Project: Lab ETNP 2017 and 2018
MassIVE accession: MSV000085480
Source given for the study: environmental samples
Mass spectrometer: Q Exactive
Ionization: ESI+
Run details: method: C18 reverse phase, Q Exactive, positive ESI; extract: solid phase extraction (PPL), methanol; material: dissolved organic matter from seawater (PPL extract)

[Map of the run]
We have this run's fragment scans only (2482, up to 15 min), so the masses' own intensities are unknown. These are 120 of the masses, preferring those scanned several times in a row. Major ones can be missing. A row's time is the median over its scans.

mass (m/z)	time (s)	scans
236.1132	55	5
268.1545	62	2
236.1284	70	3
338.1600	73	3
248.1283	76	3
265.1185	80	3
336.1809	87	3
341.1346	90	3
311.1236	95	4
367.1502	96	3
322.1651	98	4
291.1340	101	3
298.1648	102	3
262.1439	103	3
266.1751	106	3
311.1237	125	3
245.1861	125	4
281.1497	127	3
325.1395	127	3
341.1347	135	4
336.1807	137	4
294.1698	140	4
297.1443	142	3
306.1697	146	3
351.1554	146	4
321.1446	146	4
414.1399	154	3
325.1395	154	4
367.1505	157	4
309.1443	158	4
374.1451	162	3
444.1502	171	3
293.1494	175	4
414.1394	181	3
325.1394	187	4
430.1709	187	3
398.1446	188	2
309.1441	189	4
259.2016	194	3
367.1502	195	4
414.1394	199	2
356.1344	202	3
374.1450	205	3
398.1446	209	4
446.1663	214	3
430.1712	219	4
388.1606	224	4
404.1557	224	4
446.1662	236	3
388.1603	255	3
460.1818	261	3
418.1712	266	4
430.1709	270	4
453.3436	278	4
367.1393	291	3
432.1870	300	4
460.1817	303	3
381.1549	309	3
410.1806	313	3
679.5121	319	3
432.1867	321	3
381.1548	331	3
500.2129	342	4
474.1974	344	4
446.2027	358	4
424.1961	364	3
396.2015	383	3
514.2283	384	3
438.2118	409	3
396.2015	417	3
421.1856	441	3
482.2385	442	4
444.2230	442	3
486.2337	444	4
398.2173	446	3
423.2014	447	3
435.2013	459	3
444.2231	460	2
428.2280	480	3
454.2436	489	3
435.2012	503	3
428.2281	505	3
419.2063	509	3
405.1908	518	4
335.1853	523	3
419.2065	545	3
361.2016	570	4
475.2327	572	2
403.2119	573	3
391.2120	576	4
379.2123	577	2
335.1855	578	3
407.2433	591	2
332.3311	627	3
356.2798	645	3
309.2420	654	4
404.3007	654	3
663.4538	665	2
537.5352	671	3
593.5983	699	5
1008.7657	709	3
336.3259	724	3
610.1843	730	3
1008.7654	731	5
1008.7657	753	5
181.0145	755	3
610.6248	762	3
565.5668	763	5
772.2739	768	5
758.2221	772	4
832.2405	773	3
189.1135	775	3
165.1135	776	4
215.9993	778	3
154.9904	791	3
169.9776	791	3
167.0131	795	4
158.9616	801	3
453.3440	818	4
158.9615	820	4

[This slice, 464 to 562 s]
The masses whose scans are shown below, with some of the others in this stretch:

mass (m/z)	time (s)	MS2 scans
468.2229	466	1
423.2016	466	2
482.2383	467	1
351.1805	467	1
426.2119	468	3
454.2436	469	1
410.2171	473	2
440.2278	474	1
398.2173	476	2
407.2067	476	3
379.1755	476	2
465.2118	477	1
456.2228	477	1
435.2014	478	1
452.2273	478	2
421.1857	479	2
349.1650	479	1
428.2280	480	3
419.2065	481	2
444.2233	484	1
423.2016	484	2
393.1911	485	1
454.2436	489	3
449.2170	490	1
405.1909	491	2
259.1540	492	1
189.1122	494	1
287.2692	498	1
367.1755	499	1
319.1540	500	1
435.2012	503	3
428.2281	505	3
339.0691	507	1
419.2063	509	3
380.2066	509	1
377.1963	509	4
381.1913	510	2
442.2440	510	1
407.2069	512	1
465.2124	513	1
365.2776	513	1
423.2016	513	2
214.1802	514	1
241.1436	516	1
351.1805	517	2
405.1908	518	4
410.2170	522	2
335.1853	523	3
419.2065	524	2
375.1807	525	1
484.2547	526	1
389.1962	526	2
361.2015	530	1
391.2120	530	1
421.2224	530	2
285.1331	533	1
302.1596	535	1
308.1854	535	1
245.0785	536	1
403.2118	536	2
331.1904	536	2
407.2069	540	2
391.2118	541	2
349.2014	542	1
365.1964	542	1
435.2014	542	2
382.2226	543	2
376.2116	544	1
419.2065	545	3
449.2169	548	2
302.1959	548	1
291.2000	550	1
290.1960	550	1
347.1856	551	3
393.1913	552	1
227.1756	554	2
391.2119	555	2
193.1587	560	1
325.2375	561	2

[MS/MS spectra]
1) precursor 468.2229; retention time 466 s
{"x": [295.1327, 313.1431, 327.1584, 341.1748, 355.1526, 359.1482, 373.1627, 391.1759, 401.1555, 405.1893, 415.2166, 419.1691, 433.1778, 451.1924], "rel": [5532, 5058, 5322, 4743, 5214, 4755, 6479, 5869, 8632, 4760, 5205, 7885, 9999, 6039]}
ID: C23H34NO9+; most likely C23H30O9 as [M+NH4]+. No structure assigned.

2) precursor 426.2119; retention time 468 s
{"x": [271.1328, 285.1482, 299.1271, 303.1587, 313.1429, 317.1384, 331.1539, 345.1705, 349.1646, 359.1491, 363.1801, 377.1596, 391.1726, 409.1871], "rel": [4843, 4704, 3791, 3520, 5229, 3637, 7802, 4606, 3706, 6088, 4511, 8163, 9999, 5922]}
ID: C21H32NO8+; most likely C21H28O8 as [M+NH4]+. No structure assigned.

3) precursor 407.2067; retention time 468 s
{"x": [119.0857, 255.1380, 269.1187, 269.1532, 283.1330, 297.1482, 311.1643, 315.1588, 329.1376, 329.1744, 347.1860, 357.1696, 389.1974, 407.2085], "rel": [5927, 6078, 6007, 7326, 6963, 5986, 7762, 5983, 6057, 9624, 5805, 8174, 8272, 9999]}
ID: Likely calcium adduct ion: CaC16H36N4O3Cl+.

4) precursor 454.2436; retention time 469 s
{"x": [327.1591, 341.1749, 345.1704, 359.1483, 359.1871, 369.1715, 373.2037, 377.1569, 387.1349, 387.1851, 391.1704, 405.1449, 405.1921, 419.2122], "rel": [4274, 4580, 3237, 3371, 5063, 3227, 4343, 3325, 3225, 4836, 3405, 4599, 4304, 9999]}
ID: Ion formula C23H36NO8+; adduct and structure open. This scan alone may not settle the call.

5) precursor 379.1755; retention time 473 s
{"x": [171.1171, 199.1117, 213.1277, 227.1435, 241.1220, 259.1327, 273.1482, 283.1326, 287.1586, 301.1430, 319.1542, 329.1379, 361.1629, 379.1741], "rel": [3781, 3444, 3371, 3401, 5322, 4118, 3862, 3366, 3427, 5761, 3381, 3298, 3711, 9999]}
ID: Neutral losses: C2H4O2 to 319.1542, C6H12O6 to 199.1117. C20H27O7+; most likely C20H26O7 as [M+H]+. No structure assigned.

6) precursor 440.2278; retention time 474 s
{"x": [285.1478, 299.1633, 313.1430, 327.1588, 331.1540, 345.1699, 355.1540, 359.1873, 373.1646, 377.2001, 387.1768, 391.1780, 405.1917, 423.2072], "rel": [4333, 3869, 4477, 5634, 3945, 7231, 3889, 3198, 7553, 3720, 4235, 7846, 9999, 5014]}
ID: Neutral losses: H2O + NH3 to 405.1917. C22H34NO8+; most likely C22H30O8 as [M+NH4]+. No structure assigned. This scan alone may not settle the call.

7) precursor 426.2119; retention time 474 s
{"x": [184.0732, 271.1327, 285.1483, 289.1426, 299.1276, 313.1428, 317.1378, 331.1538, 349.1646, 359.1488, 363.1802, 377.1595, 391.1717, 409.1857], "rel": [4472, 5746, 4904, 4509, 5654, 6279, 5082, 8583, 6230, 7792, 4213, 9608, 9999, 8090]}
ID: Neutral losses: NH3 to 409.1857.

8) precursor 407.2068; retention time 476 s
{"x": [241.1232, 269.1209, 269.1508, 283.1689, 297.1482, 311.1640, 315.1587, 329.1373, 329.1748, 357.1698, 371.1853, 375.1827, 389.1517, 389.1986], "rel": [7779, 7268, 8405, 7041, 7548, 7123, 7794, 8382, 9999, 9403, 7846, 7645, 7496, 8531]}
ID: Neutral losses: 2 H2O to 371.1853. C22H31O7+; most likely C22H30O7 as [M+H]+. No structure assigned. This scan alone may not settle the call.

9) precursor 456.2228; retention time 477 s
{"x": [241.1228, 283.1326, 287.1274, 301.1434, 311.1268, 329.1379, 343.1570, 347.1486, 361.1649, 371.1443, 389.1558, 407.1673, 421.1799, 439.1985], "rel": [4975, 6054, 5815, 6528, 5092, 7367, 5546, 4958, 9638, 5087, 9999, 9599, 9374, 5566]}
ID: C22H34NO9+; most likely C22H30O9 as [M+NH4]+. No structure assigned.

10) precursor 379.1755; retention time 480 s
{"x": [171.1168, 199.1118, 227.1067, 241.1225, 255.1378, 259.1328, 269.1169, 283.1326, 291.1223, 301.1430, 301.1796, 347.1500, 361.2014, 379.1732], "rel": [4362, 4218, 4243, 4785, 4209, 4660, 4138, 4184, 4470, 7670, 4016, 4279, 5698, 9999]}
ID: Neutral losses: CH4O to 347.1500, C6H12O6 to 199.1118. C20H27O7+; most likely C20H26O7 as [M+H]+. No structure assigned.

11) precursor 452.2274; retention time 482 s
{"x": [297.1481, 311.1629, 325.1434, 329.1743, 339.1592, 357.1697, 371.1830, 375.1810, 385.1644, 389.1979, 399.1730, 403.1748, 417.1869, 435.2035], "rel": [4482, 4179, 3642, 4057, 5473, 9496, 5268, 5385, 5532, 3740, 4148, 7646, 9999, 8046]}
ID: Ion formula C23H34NO8+; adduct and structure open.

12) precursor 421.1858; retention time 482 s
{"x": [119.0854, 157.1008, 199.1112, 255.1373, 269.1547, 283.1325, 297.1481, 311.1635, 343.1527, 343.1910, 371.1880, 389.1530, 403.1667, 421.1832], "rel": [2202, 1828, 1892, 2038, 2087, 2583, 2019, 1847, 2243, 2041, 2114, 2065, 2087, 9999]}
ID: C22H29O8+; most likely C22H28O8 as [M+H]+. No structure assigned.

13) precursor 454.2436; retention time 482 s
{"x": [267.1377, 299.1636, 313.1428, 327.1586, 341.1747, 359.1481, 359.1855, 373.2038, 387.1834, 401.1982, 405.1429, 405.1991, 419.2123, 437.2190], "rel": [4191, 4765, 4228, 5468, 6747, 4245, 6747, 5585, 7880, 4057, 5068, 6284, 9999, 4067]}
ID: C23H36NO8+; most likely C23H32O8 as [M+NH4]+. No structure assigned.

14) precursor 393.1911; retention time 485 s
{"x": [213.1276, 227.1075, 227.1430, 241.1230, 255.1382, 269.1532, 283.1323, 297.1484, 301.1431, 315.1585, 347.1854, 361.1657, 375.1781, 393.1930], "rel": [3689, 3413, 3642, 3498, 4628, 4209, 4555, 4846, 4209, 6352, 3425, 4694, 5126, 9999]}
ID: Neutral losses: CH4O to 361.1657, CH2O2 to 347.1854, C6H12O6 to 213.1276. C21H29O7+; most likely C21H28O7 as [M+H]+. No structure assigned.

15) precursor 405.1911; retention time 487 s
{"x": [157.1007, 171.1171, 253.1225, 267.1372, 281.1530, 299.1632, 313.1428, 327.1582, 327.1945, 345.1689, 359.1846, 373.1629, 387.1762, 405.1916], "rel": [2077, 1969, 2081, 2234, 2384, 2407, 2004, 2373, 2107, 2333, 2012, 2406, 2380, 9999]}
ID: Neutral losses: CH2O2 to 359.1846, C2H4O2 to 345.1689. C22H29O7+; most likely C22H28O7 as [M+H]+. No structure assigned.

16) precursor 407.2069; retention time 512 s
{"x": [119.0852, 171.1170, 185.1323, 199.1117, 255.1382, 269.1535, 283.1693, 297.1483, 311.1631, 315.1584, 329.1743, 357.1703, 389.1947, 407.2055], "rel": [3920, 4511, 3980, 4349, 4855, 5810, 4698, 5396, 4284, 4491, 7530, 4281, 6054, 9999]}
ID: Ion formula C22H31O7+; adduct and structure open.

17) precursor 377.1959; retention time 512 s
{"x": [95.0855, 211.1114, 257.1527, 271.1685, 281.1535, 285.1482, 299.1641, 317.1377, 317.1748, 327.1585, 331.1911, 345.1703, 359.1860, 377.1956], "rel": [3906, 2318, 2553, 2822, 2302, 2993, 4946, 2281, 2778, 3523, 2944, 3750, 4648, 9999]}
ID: C21H29O6+; most likely C21H28O6 as [M+H]+. No structure assigned.

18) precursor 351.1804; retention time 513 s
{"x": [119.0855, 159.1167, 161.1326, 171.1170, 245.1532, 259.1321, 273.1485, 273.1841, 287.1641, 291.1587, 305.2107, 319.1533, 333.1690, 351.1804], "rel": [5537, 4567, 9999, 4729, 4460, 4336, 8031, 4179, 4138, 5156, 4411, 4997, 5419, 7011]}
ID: Ion formula C19H27O6+; adduct and structure open.

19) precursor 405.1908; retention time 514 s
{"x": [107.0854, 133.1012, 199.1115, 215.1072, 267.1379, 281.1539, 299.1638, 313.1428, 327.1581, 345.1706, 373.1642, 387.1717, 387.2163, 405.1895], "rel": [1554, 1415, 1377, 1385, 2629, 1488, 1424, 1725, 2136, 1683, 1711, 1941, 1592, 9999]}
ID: Ion formula C22H29O7+; adduct and structure open.

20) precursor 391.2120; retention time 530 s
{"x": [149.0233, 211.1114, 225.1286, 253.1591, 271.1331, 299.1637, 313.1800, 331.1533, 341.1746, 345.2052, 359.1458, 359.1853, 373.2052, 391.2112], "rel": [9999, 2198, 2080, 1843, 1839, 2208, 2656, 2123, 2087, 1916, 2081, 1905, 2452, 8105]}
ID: Neutral losses: CH4O to 359.1853. C22H31O6+; most likely C22H30O6 as [M+H]+. No structure assigned.
Candidates for C22H30O6 [M+H]+, with the chance of each:
Neoquassin, COC1=CC(C)C2CC3OC(O)CC4C(C)=C(OC)C(=O)C(C2(C)C1=O)C34C 0.37
COC(=O)C(=CC1=C(C(=O)OC)C23CCCC(C)(C)C2CC1OC3=O)C(C)C 0.03
not listed 0.60

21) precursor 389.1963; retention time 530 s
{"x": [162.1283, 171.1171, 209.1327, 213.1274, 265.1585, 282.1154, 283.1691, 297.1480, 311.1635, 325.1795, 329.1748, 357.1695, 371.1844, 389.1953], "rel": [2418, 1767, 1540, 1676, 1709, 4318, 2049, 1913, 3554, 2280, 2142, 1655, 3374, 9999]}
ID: Neutral losses: H2O to 371.1844, CH4O to 357.1695, C2H4O2 to 329.1748, CH2O2 + H2O to 325.1795. Ion formula C22H29O6+; adduct and structure open.
Candidates for C22H28O6 [M+H]+, with the chance of each:
Quassin, COC1=CC(C)C2CC3OC(=O)CC4C(C)=C(OC)C(=O)C(C2(C)C1=O)C34C 0.22
COC(=O)C1=CCC23CCC(C(C)(C=CC=C(C)C(=O)O)OC2=O)C3(C)CC1 0.05
not listed 0.73

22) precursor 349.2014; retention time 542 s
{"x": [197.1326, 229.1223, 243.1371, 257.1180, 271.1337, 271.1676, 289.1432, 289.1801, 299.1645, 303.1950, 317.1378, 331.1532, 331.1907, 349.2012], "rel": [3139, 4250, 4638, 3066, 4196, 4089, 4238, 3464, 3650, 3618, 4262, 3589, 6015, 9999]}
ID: Neutral losses: H2O to 331.1907, CH2O2 to 303.1950, C2H4O2 to 289.1801. C20H29O5+; most likely C20H28O5 as [M+H]+. No structure assigned.

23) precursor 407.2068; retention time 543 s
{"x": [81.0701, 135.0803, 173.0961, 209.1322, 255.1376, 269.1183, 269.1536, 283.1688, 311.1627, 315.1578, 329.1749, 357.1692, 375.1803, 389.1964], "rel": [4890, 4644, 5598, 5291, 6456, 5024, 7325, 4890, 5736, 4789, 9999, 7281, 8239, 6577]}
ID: Neutral losses: H2O to 389.1964, CH4O to 375.1803. By mass alone: 135.0803 C9H11O+, 81.0701 C6H9+.

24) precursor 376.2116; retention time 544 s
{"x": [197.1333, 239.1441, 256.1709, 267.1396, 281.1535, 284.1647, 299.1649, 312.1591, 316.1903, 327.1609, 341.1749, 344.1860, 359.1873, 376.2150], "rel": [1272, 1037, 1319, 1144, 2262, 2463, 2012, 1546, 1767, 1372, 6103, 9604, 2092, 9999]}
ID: Neutral losses: CH4O to 344.1860, H2O + NH3 to 341.1749, C2H4O2 to 316.1903.

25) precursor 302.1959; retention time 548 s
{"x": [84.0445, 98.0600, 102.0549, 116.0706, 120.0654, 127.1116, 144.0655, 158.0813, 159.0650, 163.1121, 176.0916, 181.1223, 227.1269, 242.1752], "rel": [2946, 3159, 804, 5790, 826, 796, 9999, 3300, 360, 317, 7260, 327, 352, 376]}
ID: [M+H]+ of C15H27NO5; probably Glu-C10:0, CCCCCCCCCC(=O)NC(CCC(=O)O)C(=O)O or a near isomer.

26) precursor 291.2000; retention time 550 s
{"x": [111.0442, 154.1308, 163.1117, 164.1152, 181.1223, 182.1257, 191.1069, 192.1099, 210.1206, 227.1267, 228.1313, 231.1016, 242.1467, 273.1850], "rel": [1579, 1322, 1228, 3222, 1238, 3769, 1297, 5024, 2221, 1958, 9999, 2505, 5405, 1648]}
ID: Ion formula C14H28NO5+; adduct and structure open. The selected precursor is its M+1 isotope peak.

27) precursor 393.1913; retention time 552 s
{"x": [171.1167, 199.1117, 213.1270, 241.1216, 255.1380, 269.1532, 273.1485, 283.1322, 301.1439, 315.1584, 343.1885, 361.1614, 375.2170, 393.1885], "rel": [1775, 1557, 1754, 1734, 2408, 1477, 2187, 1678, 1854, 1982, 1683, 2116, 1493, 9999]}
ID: Neutral losses: C6H12O6 to 213.1270. C21H29O7+; most likely C21H28O7 as [M+H]+. No structure assigned.

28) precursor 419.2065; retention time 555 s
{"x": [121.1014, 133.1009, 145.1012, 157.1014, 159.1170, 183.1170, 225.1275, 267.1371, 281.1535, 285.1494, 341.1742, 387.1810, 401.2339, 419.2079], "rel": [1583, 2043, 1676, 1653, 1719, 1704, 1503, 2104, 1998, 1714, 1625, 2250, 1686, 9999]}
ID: Ion formula C23H31O7+; adduct and structure open.

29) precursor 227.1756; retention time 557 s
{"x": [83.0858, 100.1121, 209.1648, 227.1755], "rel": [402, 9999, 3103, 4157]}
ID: Ion formula C12H23N2O2+; adduct and structure open.

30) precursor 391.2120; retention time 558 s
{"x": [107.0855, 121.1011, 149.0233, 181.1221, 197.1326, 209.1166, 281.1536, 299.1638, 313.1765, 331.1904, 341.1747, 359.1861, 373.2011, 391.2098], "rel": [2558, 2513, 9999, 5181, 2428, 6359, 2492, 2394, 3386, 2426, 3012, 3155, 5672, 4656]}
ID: Ion formula C22H31O6+; adduct and structure open.

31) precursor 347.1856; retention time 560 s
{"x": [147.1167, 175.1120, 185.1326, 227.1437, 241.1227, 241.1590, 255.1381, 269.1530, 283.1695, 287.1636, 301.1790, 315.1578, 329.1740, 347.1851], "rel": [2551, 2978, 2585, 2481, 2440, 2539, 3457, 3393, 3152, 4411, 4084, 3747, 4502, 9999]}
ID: Ion formula C20H27O5+; adduct and structure open.

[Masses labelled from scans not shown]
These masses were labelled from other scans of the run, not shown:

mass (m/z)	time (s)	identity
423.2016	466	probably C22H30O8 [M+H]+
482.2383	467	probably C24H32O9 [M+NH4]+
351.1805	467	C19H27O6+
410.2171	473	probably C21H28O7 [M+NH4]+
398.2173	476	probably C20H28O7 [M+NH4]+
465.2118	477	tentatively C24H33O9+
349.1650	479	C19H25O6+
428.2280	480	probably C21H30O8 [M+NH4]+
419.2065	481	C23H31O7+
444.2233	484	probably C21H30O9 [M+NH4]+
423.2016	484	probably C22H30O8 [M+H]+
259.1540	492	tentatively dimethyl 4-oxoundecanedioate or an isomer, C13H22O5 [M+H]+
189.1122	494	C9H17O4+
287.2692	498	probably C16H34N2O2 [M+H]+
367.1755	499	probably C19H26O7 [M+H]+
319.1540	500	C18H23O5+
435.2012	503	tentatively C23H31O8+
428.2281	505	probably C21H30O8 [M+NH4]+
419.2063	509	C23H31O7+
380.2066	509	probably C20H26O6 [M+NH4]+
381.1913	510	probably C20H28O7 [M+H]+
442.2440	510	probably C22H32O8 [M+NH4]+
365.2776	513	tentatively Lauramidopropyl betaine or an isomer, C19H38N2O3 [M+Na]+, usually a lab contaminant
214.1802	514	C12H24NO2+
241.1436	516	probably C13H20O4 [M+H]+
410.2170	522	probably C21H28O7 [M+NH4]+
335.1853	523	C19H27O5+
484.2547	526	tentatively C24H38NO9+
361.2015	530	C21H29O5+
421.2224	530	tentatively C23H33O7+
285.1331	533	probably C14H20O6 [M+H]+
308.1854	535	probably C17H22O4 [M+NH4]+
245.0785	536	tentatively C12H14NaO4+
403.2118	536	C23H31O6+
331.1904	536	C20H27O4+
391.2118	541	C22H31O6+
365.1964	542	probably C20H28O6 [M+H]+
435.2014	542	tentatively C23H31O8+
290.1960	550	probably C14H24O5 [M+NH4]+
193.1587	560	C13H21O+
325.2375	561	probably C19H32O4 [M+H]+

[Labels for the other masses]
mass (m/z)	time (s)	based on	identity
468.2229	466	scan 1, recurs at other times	probably C23H30O9 [M+NH4]+ (perhaps background, or a peak's tail)
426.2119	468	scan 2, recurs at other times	probably C21H28O8 [M+NH4]+ (perhaps background, or a peak's tail)
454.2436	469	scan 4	probably C23H36NO8+
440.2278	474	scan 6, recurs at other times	probably C22H30O8 [M+NH4]+ (perhaps background, or a peak's tail)
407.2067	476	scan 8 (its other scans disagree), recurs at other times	probably C22H30O7 [M+H]+ (perhaps background, or a peak's tail)
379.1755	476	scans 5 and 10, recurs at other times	probably C20H26O7 [M+H]+ (perhaps background, or a peak's tail)
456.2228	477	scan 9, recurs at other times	probably C22H30O9 [M+NH4]+ (perhaps background, or a peak's tail)
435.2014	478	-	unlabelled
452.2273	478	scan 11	C23H34NO8+
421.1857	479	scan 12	probably C22H28O8 [M+H]+
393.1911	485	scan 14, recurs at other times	probably C21H28O7 [M+H]+ (perhaps background, or a peak's tail)
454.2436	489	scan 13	probably C23H32O8 [M+NH4]+
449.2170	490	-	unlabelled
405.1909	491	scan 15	probably C22H28O7 [M+H]+
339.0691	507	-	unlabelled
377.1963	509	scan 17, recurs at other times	probably C21H28O6 [M+H]+ (perhaps background, or a peak's tail)
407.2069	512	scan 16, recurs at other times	C22H31O7+ (perhaps background, or a peak's tail)
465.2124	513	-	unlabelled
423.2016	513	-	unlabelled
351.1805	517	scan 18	C19H27O6+
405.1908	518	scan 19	C22H29O7+
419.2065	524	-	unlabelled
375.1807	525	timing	probably [M+H-H2O]+ of the molecule that gives 410.2170 (C21H28O7)
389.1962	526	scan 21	C22H29O6+
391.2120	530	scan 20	probably C22H30O6 [M+H]+
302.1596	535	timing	probably [M+NH4]+ of the molecule that gives 285.1331 (C14H20O6)
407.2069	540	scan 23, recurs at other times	unlabelled (perhaps background, or a peak's tail)
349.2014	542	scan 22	probably C20H28O5 [M+H]+
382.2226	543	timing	probably [M+NH4]+ of the molecule that gives 365.1964 (C20H28O6)
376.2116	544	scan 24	unlabelled
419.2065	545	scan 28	C23H31O7+
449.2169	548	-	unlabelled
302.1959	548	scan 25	likely Glu-C10:0 or an isomer, C15H27NO5 [M+H]+
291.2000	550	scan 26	perhaps an isotope peak of C14H28NO5+
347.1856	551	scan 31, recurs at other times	C20H27O5+ (perhaps background, or a peak's tail)
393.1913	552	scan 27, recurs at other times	probably C21H28O7 [M+H]+ (perhaps background, or a peak's tail)
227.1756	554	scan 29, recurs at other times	C12H23N2O2+ (perhaps background, or a peak's tail)
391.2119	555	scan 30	C22H31O6+

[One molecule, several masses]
- At 522 s, 2 masses probably come from one molecule, C21H28O7: 410.2170 [M+NH4]+ and 375.1807 [M+H-H2O]+.
- At 533 s, 2 masses probably come from one molecule, C14H20O6: 285.1331 [M+H]+ and 302.1596 [M+NH4]+.
- At 542 s, 2 masses probably come from one molecule, C20H28O6: 365.1964 [M+H]+ and 382.2226 [M+NH4]+.